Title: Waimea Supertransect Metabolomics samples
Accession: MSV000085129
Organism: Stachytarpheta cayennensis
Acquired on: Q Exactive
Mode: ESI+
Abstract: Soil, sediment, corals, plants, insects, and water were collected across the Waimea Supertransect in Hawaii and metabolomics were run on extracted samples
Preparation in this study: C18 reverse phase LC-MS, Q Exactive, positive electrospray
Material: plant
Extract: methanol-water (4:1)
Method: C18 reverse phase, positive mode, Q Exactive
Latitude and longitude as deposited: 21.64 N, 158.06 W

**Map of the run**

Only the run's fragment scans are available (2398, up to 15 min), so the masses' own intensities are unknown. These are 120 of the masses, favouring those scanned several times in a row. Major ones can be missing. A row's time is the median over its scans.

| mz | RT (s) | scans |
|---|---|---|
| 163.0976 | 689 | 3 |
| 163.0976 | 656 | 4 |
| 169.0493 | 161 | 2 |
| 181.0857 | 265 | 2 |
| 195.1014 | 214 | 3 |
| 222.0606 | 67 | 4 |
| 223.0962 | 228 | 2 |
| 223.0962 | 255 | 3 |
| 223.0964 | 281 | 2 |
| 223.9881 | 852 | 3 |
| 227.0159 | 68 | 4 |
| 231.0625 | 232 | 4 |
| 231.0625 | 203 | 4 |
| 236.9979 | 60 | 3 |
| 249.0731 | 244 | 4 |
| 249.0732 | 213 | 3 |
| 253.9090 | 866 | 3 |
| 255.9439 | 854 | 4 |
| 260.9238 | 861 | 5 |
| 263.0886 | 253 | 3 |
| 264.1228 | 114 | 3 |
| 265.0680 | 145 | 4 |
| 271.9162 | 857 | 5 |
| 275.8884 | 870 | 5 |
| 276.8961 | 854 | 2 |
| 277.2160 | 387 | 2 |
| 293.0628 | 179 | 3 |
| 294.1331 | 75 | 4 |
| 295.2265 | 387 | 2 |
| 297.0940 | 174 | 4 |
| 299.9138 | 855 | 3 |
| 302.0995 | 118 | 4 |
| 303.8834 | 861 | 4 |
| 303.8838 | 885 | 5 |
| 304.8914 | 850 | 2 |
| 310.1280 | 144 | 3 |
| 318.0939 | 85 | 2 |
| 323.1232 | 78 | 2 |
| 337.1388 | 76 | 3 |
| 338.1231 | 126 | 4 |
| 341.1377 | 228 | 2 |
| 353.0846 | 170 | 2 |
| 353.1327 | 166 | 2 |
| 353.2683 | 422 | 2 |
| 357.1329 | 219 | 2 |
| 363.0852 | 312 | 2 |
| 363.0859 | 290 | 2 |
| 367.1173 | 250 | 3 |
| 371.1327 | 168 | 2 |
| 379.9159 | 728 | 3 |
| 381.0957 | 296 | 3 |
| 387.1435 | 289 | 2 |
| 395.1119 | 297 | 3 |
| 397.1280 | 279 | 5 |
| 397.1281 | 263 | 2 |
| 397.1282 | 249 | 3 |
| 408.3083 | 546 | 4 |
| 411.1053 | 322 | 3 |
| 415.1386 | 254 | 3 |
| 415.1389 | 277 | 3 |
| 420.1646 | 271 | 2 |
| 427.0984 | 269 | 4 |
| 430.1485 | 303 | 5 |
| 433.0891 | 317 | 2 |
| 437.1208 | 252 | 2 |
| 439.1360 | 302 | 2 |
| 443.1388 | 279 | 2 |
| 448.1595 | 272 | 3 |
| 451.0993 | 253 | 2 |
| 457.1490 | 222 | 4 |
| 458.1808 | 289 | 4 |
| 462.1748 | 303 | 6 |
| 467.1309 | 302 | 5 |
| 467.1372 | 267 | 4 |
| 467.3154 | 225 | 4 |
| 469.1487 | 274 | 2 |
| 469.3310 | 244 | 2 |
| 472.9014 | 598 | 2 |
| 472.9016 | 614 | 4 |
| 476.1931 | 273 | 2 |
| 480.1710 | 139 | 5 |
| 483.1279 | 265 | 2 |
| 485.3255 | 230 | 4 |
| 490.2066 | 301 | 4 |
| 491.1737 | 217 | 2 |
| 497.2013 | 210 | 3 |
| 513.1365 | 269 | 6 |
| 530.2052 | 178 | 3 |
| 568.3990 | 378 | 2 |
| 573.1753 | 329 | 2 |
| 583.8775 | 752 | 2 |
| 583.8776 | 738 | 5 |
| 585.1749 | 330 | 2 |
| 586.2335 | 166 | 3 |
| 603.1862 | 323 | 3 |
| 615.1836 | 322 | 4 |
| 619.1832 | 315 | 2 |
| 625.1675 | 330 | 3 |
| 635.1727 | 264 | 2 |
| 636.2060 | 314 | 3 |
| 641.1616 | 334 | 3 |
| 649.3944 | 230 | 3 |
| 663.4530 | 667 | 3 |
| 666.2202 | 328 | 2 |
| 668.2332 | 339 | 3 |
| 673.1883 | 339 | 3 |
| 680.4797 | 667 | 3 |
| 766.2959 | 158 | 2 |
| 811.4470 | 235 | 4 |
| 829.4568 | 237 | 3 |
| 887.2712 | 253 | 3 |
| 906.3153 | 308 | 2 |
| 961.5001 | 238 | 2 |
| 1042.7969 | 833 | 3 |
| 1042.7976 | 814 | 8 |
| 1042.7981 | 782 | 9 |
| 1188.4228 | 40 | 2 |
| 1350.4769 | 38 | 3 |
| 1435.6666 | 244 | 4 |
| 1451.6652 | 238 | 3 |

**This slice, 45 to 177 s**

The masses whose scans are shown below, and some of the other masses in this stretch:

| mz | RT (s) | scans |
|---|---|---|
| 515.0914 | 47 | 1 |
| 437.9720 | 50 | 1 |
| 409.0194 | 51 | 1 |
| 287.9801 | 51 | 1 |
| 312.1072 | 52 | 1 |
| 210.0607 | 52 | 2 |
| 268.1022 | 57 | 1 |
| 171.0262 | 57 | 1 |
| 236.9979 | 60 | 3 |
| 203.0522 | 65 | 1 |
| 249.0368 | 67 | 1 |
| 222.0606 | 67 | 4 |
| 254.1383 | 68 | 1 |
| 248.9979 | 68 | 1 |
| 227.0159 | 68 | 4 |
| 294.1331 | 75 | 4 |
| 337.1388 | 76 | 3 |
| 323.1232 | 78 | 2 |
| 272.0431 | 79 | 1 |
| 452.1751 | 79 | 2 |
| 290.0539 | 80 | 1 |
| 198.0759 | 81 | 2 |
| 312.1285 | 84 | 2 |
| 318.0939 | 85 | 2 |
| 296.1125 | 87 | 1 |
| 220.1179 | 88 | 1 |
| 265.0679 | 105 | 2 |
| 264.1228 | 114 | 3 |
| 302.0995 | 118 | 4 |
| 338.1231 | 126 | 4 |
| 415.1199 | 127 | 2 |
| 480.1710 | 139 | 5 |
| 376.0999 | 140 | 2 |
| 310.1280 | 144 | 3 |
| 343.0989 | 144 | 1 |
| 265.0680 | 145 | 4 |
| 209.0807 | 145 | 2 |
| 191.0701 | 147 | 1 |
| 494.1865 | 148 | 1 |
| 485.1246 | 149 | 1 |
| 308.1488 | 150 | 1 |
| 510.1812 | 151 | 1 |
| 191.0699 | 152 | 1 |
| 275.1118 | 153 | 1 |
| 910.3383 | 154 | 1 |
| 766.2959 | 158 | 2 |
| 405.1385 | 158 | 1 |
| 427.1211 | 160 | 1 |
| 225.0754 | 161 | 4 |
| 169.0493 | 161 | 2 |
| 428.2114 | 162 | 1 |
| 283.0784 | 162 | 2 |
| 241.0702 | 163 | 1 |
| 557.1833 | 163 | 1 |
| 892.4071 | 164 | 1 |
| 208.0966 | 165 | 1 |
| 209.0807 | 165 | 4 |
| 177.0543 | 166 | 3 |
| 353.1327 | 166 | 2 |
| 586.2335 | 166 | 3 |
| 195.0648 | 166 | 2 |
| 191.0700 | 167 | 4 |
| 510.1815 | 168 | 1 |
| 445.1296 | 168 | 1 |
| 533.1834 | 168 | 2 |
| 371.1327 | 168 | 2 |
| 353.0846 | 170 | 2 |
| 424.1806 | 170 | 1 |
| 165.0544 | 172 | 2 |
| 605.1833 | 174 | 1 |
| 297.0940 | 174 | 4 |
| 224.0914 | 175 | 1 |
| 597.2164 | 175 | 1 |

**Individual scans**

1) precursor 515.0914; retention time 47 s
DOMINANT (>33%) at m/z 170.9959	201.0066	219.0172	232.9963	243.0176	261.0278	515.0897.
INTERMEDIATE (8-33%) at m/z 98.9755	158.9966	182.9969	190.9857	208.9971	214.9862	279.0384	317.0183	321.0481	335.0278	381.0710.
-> Losses from the precursor: C6H12O6 to 335.0278, C12H20O10 to 190.9857. No formula scored well. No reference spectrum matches.

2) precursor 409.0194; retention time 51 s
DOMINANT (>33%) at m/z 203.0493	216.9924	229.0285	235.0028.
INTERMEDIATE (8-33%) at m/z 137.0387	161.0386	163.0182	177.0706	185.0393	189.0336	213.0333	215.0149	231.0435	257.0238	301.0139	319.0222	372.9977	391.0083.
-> Likely metal adduct ion. Estimated probability 0.76.

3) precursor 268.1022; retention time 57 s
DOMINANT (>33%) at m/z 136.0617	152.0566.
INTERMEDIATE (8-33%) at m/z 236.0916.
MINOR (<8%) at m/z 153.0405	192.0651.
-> Tentative composition C9H18NO8+. Another ion of the same compound would help confirm this.

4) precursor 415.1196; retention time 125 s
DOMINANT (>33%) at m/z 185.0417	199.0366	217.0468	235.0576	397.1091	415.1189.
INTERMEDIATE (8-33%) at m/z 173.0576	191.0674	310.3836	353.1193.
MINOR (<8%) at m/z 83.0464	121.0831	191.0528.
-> Losses from the precursor: H2O to 397.1091, C6H12O6 to 235.0576. No formula scored well. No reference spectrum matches.

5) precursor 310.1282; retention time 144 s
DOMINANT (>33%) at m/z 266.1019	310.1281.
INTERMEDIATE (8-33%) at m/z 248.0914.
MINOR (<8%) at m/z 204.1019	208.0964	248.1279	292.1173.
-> Composition C15H20NO6+; not identified further. Estimated probability 0.96.
Possible structures for C15H19NO6 [M+H]+ (probability): methyl 2-amino-3,4-bis(1,3-dioxolan-2-yl)-6-methylbenzoate, COC(=O)c1c(C)cc(C2OCCO2)c(C2OCCO2)c1N (0.09) | CCC1(O)c2cc3n(c(=O)c2COC1O)CCC31OCCO1 (0.03) | not listed (0.88)
Fragment ions: 248.0914 C13H14NO4+ (loss of C2H6O2) | 266.1019 C13H16NO5+ (loss of C2H4O) | 292.1173 C15H18NO5+ (loss of H2O) | 310.1281 C15H20NO6+ precursor

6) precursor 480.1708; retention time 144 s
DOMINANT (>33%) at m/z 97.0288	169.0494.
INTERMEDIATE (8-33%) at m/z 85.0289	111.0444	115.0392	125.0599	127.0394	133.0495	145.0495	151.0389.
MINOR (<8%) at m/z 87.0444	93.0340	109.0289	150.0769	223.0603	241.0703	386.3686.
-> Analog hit: Primeverin | COC(=O)c1ccc(OC)cc1OC1OC(COC2OCC(O)C(O)C2O)C(O)C(O)C1O | [M+NH4]+ | delta -14.0157 | -CH2. Formula C19H26O13, [M+NH4]+. The link is tentative.
Fragment ions: 85.0289 C4H5O2+ | 87.0444 C4H7O2+ | 93.0340 C6H5O+ | 97.0288 C5H5O2+ | 109.0289 C6H5O2+ | 111.0444 C6H7O2+ | 115.0392 C5H7O3+ | 125.0599 C7H9O2+ | 127.0394 C6H7O3+ | 133.0495 C5H9O4+ | 145.0495 C6H9O4+ | 151.0389 C8H7O3+ | 169.0494 C8H9O4+ | 223.0603 C11H11O5+ | 241.0703 C11H13O6+

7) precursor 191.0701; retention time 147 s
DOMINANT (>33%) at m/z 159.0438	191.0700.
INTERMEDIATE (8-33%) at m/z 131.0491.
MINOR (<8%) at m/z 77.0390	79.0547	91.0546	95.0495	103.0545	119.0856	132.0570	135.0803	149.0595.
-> Level 3: related to the [M+H-H2O]+ ion of Sinapyl alcohol, COc1cc(C=CCO)cc(OC)c1O, with -H2 (-2.0157 Da). Ion formula C11H11O3+. Treat the relationship as a lead only.
Fragment ions: 77.0390 C6H5+ | 79.0547 C6H7+ | 91.0546 C7H7+ | 95.0495 C6H7O+ (loss of C5H4O2) | 103.0545 C8H7+ (loss of C3H4O3) | 119.0856 C9H11+ (loss of C2O3) | 131.0491 C9H7O+ (loss of C2H4O2) | 135.0803 C9H11O+ (loss of C2O2) | 149.0595 C9H9O2+ (loss of C2H2O) | 159.0438 C10H7O2+ (loss of CH4O) | 191.0700 C11H11O3+ precursor

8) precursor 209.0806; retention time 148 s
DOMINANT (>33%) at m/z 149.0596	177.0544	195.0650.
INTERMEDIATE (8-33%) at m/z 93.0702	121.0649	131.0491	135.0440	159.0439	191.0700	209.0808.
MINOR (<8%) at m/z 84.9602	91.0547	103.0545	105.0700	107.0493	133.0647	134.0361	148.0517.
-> Composition C11H13O4+; not identified further. Estimated probability 1.00.
Fragment ions: 91.0547 C7H7+ | 93.0702 C7H9+ | 107.0493 C7H7O+ | 121.0649 C8H9O+ (loss of C3H4O3) | 131.0491 C9H7O+ (loss of C2H6O3) | 135.0440 C8H7O2+ (loss of C3H6O2) | 149.0596 C9H9O2+ (loss of C2H4O2) | 159.0439 C10H7O2+ | 177.0544 C10H9O3+ (loss of CH4O) | 191.0700 C11H11O3+ (loss of H2O) | 195.0650 C10H11O4+ (loss of CH2) | 209.0808 C11H13O4+ precursor

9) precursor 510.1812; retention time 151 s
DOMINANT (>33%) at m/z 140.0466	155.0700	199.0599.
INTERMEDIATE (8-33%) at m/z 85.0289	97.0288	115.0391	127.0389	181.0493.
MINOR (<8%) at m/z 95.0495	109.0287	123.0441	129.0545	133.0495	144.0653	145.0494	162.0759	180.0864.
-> Composition C20H32NO14+; not identified further. Estimated probability 1.00. Likely class: Tannins.
Fragment ions: 85.0289 C4H5O2+ | 97.0288 C5H5O2+ | 115.0391 C5H7O3+ | 123.0441 C7H7O2+ | 127.0389 C6H7O3+ | 140.0466 C7H8O3+• | 145.0494 C6H9O4+ | 155.0700 C8H11O3+ | 162.0759 C6H12NO4+ | 181.0493 C9H9O4+ | 199.0599 C9H11O5+

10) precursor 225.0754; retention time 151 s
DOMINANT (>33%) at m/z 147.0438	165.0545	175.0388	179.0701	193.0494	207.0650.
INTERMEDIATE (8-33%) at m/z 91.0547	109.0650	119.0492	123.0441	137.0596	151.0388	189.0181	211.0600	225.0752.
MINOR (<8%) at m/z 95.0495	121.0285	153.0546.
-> C11H13O5+; most likely C11H12O5 as [M+H]+. No structure assigned. Estimated probability 0.86.
Fragment ions: 91.0547 C7H7+ | 95.0495 C6H7O+ | 109.0650 C7H9O+ | 119.0492 C8H7O+ | 121.0285 C7H5O2+ | 123.0441 C7H7O2+ | 137.0596 C8H9O2+ (loss of C3H4O3) | 147.0438 C9H7O2+ (loss of C2H6O3) | 151.0388 C8H7O3+ (loss of C3H6O2) | 153.0546 C8H9O3+ (loss of C3H4O2) | 165.0545 C9H9O3+ (loss of C2H4O2) | 175.0388 C10H7O3+ | 179.0701 C10H11O3+ (loss of CH2O2) | 193.0494 C10H9O4+ (loss of CH4O) | 207.0650 C11H11O4+ (loss of H2O) | 211.0600 C10H11O5+ (loss of CH2) | 225.0752 C11H13O5+ precursor

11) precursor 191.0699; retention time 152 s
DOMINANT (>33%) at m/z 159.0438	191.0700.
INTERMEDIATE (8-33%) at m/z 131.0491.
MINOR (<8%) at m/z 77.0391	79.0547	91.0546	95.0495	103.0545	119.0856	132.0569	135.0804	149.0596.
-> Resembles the [M+H-H2O]+ spectrum of Sinapyl alcohol (COc1cc(C=CCO)cc(OC)c1O, m/z 193.0859); the precursor differs by -H2. That gives C11H11O3+. The scaffold is a hypothesis.
Fragment ions: 77.0391 C6H5+ | 79.0547 C6H7+ | 91.0546 C7H7+ | 95.0495 C6H7O+ (loss of C5H4O2) | 103.0545 C8H7+ (loss of C3H4O3) | 119.0856 C9H11+ (loss of C2O3) | 131.0491 C9H7O+ (loss of C2H4O2) | 135.0804 C9H11O+ (loss of C2O2) | 149.0596 C9H9O2+ (loss of C2H2O) | 159.0438 C10H7O2+ (loss of CH4O) | 191.0700 C11H11O3+ precursor

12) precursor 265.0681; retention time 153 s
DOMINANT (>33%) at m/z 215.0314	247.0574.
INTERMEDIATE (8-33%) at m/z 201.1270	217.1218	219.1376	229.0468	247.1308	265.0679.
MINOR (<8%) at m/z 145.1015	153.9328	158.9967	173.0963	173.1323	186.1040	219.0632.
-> C11H14NaO6+; most likely C11H14O6 as [M+Na]+. No structure assigned. Estimated probability 0.97.
Possible structures for C11H14O6 [M+Na]+ (probability): COC(=O)C1=COC(O)C2C(C)=CC(O)C12O (0.08) | COC(=O)C1=COC(O)C2C(CO)=CCC12O (in silico) (0.04) | not listed (0.88)
Fragment ions: 247.0574 C11H12NaO5+ (loss of H2O) | 265.0679 C11H14NaO6+ precursor

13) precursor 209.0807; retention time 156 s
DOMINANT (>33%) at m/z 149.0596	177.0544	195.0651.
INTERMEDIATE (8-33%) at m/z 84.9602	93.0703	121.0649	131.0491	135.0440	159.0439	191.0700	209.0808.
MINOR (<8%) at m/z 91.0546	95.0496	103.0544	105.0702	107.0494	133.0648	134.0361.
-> Composition C11H13O4+; not identified further. Estimated probability 1.00.
Fragment ions: 91.0546 C7H7+ | 93.0703 C7H9+ | 105.0702 C8H9+ | 107.0494 C7H7O+ | 121.0649 C8H9O+ (loss of C3H4O3) | 131.0491 C9H7O+ (loss of C2H6O3) | 135.0440 C8H7O2+ (loss of C3H6O2) | 149.0596 C9H9O2+ (loss of C2H4O2) | 159.0439 C10H7O2+ | 177.0544 C10H9O3+ (loss of CH4O) | 191.0700 C11H11O3+ (loss of H2O) | 195.0651 C10H11O4+ (loss of CH2) | 209.0808 C11H13O4+ precursor

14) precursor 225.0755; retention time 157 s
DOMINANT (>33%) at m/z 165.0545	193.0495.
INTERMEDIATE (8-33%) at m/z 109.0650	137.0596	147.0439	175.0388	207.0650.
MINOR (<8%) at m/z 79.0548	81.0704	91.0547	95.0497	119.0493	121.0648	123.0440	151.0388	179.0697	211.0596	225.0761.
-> Composition C11H13O5+; not identified further. Estimated probability 1.00.
Fragment ions: 81.0704 C6H9+ | 91.0547 C7H7+ | 109.0650 C7H9O+ | 119.0493 C8H7O+ | 121.0648 C8H9O+ | 123.0440 C7H7O2+ | 137.0596 C8H9O2+ (loss of C3H4O3) | 147.0439 C9H7O2+ (loss of C2H6O3) | 165.0545 C9H9O3+ (loss of C2H4O2) | 175.0388 C10H7O3+ | 193.0495 C10H9O4+ (loss of CH4O) | 207.0650 C11H11O4+ (loss of H2O) | 211.0596 C10H11O5+ (loss of CH2) | 225.0761 C11H13O5+ precursor

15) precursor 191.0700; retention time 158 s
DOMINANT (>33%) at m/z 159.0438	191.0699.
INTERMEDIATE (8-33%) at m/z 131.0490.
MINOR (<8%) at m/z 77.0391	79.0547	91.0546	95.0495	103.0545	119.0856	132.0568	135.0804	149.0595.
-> Level 3: related to the [M+H-H2O]+ ion of Sinapyl alcohol, COc1cc(C=CCO)cc(OC)c1O, with -H2 (-2.0157 Da). That gives C11H11O3+. The link is tentative.
Fragment ions: 77.0391 C6H5+ | 79.0547 C6H7+ | 91.0546 C7H7+ | 95.0495 C6H7O+ (loss of C5H4O2) | 103.0545 C8H7+ (loss of C3H4O3) | 119.0856 C9H11+ (loss of C2O3) | 131.0490 C9H7O+ (loss of C2H4O2) | 135.0804 C9H11O+ (loss of C2O2) | 149.0595 C9H9O2+ (loss of C2H2O) | 159.0438 C10H7O2+ (loss of CH4O) | 191.0699 C11H11O3+ precursor

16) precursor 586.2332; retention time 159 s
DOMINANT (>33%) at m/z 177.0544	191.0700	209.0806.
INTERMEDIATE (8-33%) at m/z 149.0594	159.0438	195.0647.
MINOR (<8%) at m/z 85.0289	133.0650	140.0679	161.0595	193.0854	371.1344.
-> C23H40NO16+; most likely C23H36O16 as [M+NH4]+. No structure assigned. Estimated probability 0.97.
Possible structures for C23H36O16 [M+NH4]+ (probability): COC(=O)C1=COC(OC2OC(COC3OC(CO)C(O)C(O)C3O)C(O)C(O)C2O)C2C(C)(O)CCC12O (0.12) | COC(=O)C1=COC(OC2OC(COC3OC(CO)C(O)C(O)C3O)C(O)C(O)C2O)C2C(C)C(O)CC12O (0.06) | not listed (0.82)
Fragment ions: 149.0594 C9H9O2+ | 159.0438 C10H7O2+ | 177.0544 C10H9O3+ | 191.0700 C11H11O3+ | 193.0854 C11H13O3+ | 195.0647 C10H11O4+ | 209.0806 C11H13O4+

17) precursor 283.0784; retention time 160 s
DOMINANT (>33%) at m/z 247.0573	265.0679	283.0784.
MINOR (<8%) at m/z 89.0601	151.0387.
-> C11H16NaO7+; most likely C11H16O7 as [M+Na]+. No structure assigned. Estimated probability 0.98.
Fragment ions: 265.0679 C11H14NaO6+ (loss of H2O) | 283.0784 C11H16NaO7+ precursor

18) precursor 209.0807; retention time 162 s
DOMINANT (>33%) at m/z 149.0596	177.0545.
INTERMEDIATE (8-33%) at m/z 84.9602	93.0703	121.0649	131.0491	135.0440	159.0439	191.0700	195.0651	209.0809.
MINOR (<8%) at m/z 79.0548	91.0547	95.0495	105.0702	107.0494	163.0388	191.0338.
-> Composition C11H13O4+; not identified further. Estimated probability 1.00.
Fragment ions: 91.0547 C7H7+ | 93.0703 C7H9+ | 107.0494 C7H7O+ | 121.0649 C8H9O+ (loss of C3H4O3) | 131.0491 C9H7O+ (loss of C2H6O3) | 135.0440 C8H7O2+ (loss of C3H6O2) | 149.0596 C9H9O2+ (loss of C2H4O2) | 159.0439 C10H7O2+ | 163.0388 C9H7O3+ (loss of C2H6O) | 177.0545 C10H9O3+ (loss of CH4O) | 191.0700 C11H11O3+ (loss of H2O) | 195.0651 C10H11O4+ (loss of CH2) | 209.0809 C11H13O4+ precursor

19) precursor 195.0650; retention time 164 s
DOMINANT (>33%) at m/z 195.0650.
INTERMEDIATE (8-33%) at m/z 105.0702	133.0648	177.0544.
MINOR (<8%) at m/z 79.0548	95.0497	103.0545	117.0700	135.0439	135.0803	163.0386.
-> Composition C10H11O4+; not identified further. Estimated probability 1.00.
Fragment ions: 79.0548 C6H7+ | 103.0545 C8H7+ (loss of C2H4O4) | 105.0702 C8H9+ (loss of C2H2O4) | 133.0648 C9H9O+ (loss of CH2O3) | 135.0439 C8H7O2+ (loss of C2H4O2) | 177.0544 C10H9O3+ (loss of H2O) | 195.0650 C10H11O4+ precursor

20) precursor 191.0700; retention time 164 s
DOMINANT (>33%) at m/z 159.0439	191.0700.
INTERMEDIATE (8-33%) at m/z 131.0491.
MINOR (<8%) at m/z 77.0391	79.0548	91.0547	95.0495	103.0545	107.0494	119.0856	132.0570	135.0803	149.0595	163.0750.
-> Level 3: related to the [M+H-H2O]+ ion of IsoFerulic acid, COc1ccc(C=CC(=O)O)cc1O, with +CH2 (+14.0157 Da). That gives C11H11O3+. The link is tentative.
Fragment ions: 103.0545 C8H7+ (loss of C3H4O3) | 119.0856 C9H11+ (loss of C2O3) | 131.0491 C9H7O+ (loss of C2H4O2) | 135.0803 C9H11O+ (loss of C2O2) | 149.0595 C9H9O2+ (loss of C2H2O) | 159.0439 C10H7O2+ (loss of CH4O) | 163.0750 C10H11O2+ (loss of CO) | 191.0700 C11H11O3+ precursor

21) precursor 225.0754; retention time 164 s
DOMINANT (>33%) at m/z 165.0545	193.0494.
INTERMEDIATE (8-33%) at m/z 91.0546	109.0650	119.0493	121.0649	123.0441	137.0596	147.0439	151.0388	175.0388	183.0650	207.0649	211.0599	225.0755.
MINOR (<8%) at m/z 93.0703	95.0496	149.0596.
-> Composition C11H13O5+; not identified further. Estimated probability 1.00.
Fragment ions: 91.0546 C7H7+ | 93.0703 C7H9+ | 95.0496 C6H7O+ | 109.0650 C7H9O+ | 119.0493 C8H7O+ | 121.0649 C8H9O+ | 123.0441 C7H7O2+ | 137.0596 C8H9O2+ (loss of C3H4O3) | 147.0439 C9H7O2+ (loss of C2H6O3) | 149.0596 C9H9O2+ (loss of C2H4O3) | 151.0388 C8H7O3+ (loss of C3H6O2) | 165.0545 C9H9O3+ (loss of C2H4O2) | 175.0388 C10H7O3+ | 183.0650 C9H11O4+ (loss of C2H2O) | 193.0494 C10H9O4+ (loss of CH4O) | 207.0649 C11H11O4+ (loss of H2O) | 211.0599 C10H11O5+ (loss of CH2) | 225.0755 C11H13O5+ precursor

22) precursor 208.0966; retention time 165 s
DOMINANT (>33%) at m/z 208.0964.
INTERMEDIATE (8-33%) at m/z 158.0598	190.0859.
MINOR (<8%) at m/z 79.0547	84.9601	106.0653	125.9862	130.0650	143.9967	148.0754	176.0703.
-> Composition C11H14NO3+; not identified further. Estimated probability 1.00.
Fragment ions: 130.0650 C9H8N+ (loss of C2H6O3) | 148.0754 C9H10NO+ (loss of C2H4O2) | 158.0598 C10H8NO+ | 176.0703 C10H10NO2+ (loss of CH4O) | 190.0859 C11H12NO2+ (loss of H2O) | 208.0964 C11H14NO3+ precursor

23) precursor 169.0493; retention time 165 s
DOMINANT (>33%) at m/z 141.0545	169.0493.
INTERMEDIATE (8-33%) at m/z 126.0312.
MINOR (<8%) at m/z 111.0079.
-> C8H9O4+; most likely C8H8O4 as [M+H]+. No structure assigned. Estimated probability 0.82.
Fragment ions: 111.0079 C5H3O3+ (loss of C3H6O) | 126.0312 C6H6O3+• | 141.0545 C7H9O3+ (loss of CO) | 169.0493 C8H9O4+ precursor

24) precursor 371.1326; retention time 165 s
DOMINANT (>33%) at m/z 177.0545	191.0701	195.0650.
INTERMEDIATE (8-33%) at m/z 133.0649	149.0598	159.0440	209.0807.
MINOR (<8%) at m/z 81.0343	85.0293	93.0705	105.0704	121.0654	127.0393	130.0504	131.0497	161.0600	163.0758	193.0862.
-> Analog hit: Dehydrologanin | COC(=O)C1=COC(OC2OC(CO)C(O)C(O)C2O)C2C(C)C(=O)CC12 | [M+H]+ | delta -18.0106 | -H2O. Ion formula C17H23O9+. The scaffold is a hypothesis.
Fragment ions: 121.0654 C8H9O+ | 131.0497 C9H7O+ | 133.0649 C9H9O+ | 149.0598 C9H9O2+ | 159.0440 C10H7O2+ | 163.0758 C10H11O2+ | 177.0545 C10H9O3+ | 191.0701 C11H11O3+ | 195.0650 C10H11O4+ | 209.0807 C11H13O4+

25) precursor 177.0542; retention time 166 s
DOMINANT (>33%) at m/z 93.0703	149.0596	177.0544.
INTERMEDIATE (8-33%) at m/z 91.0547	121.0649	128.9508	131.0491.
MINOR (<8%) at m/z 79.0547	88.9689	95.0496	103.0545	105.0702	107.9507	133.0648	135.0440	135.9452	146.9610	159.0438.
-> Composition C10H9O3+; not identified further. Estimated probability 1.00.
Fragment ions: 91.0547 C7H7+ (loss of C3H2O3) | 93.0703 C7H9+ (loss of C3O3) | 95.0496 C6H7O+ (loss of C4H2O2) | 103.0545 C8H7+ (loss of C2H2O3) | 105.0702 C8H9+ (loss of C2O3) | 121.0649 C8H9O+ (loss of C2O2) | 131.0491 C9H7O+ (loss of CH2O2) | 133.0648 C9H9O+ (loss of CO2) | 149.0596 C9H9O2+ (loss of CO) | 159.0438 C10H7O2+ (loss of H2O) | 177.0544 C10H9O3+ precursor

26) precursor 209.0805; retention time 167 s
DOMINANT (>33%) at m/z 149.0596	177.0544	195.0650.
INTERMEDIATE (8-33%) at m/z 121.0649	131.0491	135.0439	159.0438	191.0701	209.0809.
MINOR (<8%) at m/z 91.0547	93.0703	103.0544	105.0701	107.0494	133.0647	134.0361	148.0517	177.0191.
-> Composition C11H13O4+; not identified further. May be an in-source fragment. Estimated probability 1.00.
Fragment ions: 93.0703 C7H9+ | 107.0494 C7H7O+ | 121.0649 C8H9O+ (loss of C3H4O3) | 131.0491 C9H7O+ (loss of C2H6O3) | 133.0647 C9H9O+ (loss of C2H4O3) | 135.0439 C8H7O2+ (loss of C3H6O2) | 149.0596 C9H9O2+ (loss of C2H4O2) | 159.0438 C10H7O2+ | 177.0544 C10H9O3+ (loss of CH4O) | 191.0701 C11H11O3+ (loss of H2O) | 195.0650 C10H11O4+ (loss of CH2) | 209.0809 C11H13O4+ precursor

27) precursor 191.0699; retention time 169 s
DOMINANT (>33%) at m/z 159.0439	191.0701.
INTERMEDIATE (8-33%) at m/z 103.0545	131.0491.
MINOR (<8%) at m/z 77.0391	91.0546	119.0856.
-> Composition C11H11O3+; not identified further. Estimated probability 1.00.
Fragment ions: 103.0545 C8H7+ (loss of C3H4O3) | 119.0856 C9H11+ (loss of C2O3) | 131.0491 C9H7O+ (loss of C2H4O2) | 159.0439 C10H7O2+ (loss of CH4O) | 191.0701 C11H11O3+ precursor

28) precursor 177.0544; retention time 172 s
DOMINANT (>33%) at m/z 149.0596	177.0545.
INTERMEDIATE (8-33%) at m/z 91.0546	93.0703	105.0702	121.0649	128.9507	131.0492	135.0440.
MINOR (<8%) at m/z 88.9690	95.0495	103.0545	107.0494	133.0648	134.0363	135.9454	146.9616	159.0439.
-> Composition C10H9O3+; not identified further. Estimated probability 1.00.
Fragment ions: 91.0546 C7H7+ (loss of C3H2O3) | 93.0703 C7H9+ (loss of C3O3) | 95.0495 C6H7O+ (loss of C4H2O2) | 103.0545 C8H7+ (loss of C2H2O3) | 105.0702 C8H9+ (loss of C2O3) | 121.0649 C8H9O+ (loss of C2O2) | 131.0492 C9H7O+ (loss of CH2O2) | 133.0648 C9H9O+ (loss of CO2) | 135.0440 C8H7O2+ (loss of C2H2O) | 149.0596 C9H9O2+ (loss of CO) | 159.0439 C10H7O2+ (loss of H2O) | 177.0545 C10H9O3+ precursor

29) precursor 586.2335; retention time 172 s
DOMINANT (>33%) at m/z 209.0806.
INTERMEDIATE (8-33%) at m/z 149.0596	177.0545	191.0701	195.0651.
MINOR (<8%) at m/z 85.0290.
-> C23H40NO16+; most likely C23H36O16 as [M+NH4]+. No structure assigned. Estimated probability 0.99.
Possible structures for C23H36O16 [M+NH4]+ (probability): COC(=O)C1=COC(OC2OC(COC3OC(CO)C(O)C(O)C3O)C(O)C(O)C2O)C2C(C)(O)CCC12O (0.12) | COC(=O)C1=COC(OC2OC(COC3OC(CO)C(O)C(O)C3O)C(O)C(O)C2O)C2C(C)C(O)CC12O (0.06) | not listed (0.82)
Fragment ions: 149.0596 C9H9O2+ | 177.0545 C10H9O3+ | 191.0701 C11H11O3+ | 195.0651 C10H11O4+ | 209.0806 C11H13O4+

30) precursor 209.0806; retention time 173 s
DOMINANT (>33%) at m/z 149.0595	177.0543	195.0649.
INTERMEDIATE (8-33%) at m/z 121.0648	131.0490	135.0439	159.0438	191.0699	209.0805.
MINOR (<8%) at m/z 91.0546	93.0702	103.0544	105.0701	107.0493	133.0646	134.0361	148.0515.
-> Composition C11H13O4+; not identified further. May be an in-source fragment. Estimated probability 1.00.
Fragment ions: 93.0702 C7H9+ | 107.0493 C7H7O+ | 121.0648 C8H9O+ (loss of C3H4O3) | 131.0490 C9H7O+ (loss of C2H6O3) | 133.0646 C9H9O+ (loss of C2H4O3) | 135.0439 C8H7O2+ (loss of C3H6O2) | 149.0595 C9H9O2+ (loss of C2H4O2) | 159.0438 C10H7O2+ | 177.0543 C10H9O3+ (loss of CH4O) | 191.0699 C11H11O3+ (loss of H2O) | 195.0649 C10H11O4+ (loss of CH2) | 209.0805 C11H13O4+ precursor

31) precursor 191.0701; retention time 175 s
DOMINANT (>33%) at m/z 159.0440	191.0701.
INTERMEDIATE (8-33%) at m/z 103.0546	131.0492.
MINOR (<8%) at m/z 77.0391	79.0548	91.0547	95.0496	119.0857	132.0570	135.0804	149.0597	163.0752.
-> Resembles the [M+H-H2O]+ spectrum of Sinapyl alcohol (COc1cc(C=CCO)cc(OC)c1O, m/z 193.0859); the precursor differs by -H2. That gives C11H11O3+. The scaffold is a hypothesis.
Fragment ions: 77.0391 C6H5+ | 79.0548 C6H7+ | 91.0547 C7H7+ | 95.0496 C6H7O+ (loss of C5H4O2) | 103.0546 C8H7+ (loss of C3H4O3) | 119.0857 C9H11+ (loss of C2O3) | 131.0492 C9H7O+ (loss of C2H4O2) | 135.0804 C9H11O+ (loss of C2O2) | 149.0597 C9H9O2+ (loss of C2H2O) | 159.0440 C10H7O2+ (loss of CH4O) | 163.0752 C10H11O2+ (loss of CO) | 191.0701 C11H11O3+ precursor

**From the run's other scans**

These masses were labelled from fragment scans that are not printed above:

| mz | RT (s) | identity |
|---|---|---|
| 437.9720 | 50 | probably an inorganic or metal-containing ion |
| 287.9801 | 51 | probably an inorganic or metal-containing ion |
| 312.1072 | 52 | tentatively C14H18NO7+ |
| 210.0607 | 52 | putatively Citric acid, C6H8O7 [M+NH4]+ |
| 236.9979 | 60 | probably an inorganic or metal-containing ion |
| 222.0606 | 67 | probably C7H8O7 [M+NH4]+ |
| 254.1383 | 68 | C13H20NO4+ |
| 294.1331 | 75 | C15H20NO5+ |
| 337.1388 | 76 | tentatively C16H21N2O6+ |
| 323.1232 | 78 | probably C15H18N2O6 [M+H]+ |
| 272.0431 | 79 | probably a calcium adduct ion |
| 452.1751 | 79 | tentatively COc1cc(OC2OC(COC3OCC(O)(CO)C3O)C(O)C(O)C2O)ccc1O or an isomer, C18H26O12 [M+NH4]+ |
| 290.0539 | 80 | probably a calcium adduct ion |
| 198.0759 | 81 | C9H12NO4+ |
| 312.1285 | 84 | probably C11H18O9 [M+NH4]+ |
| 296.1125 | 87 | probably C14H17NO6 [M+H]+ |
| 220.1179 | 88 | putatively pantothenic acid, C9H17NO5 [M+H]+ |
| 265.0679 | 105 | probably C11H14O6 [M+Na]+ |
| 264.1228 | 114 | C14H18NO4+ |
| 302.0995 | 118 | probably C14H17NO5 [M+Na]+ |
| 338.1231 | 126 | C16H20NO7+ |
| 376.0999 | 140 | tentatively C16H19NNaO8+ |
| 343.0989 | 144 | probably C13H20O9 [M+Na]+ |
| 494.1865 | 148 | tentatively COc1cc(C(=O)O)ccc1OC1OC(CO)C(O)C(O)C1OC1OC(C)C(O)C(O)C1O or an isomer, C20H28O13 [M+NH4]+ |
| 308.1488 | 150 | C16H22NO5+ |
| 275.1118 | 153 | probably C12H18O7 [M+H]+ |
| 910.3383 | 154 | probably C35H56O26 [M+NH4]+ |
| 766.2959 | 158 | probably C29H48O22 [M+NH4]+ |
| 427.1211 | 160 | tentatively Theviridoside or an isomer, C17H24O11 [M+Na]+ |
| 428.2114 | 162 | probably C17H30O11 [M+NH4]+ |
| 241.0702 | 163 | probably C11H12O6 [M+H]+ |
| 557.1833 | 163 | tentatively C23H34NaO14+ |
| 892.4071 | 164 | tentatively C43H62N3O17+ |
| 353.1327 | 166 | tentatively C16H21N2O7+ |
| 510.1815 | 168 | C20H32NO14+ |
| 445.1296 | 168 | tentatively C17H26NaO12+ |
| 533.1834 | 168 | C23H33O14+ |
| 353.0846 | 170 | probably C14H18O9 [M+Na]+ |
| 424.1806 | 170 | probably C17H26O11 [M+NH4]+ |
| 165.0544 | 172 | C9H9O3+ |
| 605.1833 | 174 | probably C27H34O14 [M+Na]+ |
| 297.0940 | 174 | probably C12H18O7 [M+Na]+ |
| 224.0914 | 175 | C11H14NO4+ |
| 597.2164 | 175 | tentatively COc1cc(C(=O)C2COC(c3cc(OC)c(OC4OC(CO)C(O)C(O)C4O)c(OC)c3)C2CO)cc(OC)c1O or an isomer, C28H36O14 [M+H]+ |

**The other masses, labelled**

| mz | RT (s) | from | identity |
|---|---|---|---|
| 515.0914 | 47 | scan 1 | unknown |
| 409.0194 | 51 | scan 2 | probably a metal adduct ion |
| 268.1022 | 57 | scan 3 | tentatively C9H18NO8+ |
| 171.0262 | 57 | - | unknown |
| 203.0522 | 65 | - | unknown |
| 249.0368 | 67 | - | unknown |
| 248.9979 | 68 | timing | probably [M+2Na-H]+ of the molecule that gives 222.0606 (C7H8O7) |
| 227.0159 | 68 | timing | probably [M+Na]+ of the molecule that gives 222.0606 (C7H8O7) |
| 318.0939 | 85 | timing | probably [M+Na]+ of the molecule that gives 296.1125 (C14H17NO6) |
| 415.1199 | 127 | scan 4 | unknown |
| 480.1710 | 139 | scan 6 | probably C19H26O13 [M+NH4]+ |
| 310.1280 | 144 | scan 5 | C15H20NO6+ |
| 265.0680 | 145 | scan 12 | probably C11H14O6 [M+Na]+ |
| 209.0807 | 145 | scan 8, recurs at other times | C11H13O4+ (perhaps background, or a peak's tail) |
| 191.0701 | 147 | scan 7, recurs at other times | C11H11O3+ (perhaps background, or a peak's tail) |
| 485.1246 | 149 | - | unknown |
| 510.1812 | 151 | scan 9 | C20H32NO14+ |
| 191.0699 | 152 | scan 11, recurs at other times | C11H11O3+ (perhaps background, or a peak's tail) |
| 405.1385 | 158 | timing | probably [M+H]+ of the molecule that gives 427.1211 (tentatively Theviridoside or an isomer) |
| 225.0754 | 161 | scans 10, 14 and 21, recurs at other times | probably C11H12O5 [M+H]+ (perhaps background, or a peak's tail) |
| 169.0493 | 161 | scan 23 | probably C8H8O4 [M+H]+ |
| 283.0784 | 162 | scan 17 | probably C11H16O7 [M+Na]+ |
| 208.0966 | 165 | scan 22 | C11H14NO3+ |
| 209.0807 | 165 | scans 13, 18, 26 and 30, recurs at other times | C11H13O4+ (perhaps background, or a peak's tail) |
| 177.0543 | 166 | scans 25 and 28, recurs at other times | C10H9O3+ (perhaps background, or a peak's tail) |
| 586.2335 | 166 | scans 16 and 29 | probably C23H36O16 [M+NH4]+ |
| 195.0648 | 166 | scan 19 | C10H11O4+ |
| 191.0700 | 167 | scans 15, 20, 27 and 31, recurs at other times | C11H11O3+ (perhaps background, or a peak's tail) |
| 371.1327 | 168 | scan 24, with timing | probably [M+H-2H2O]+ of the molecule that gives 424.1806 (C17H26O11) |

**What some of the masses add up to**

- At 67 s, 3 masses probably come from one molecule, C7H8O7: 222.0606 [M+NH4]+, 227.0159 [M+Na]+ and 248.9979 [M+2Na-H]+.
- At 87 s, 2 masses probably come from one molecule, C14H17NO6: 296.1125 [M+H]+ and 318.0939 [M+Na]+.
- At 160 s, 2 masses probably come from one molecule, tentatively Theviridoside or an isomer (C17H24O11): 427.1211 [M+Na]+ and 405.1385 [M+H]+.
- At 170 s, 2 masses probably come from one molecule, C17H26O11: 424.1806 [M+NH4]+ and 371.1327 [M+H-2H2O]+.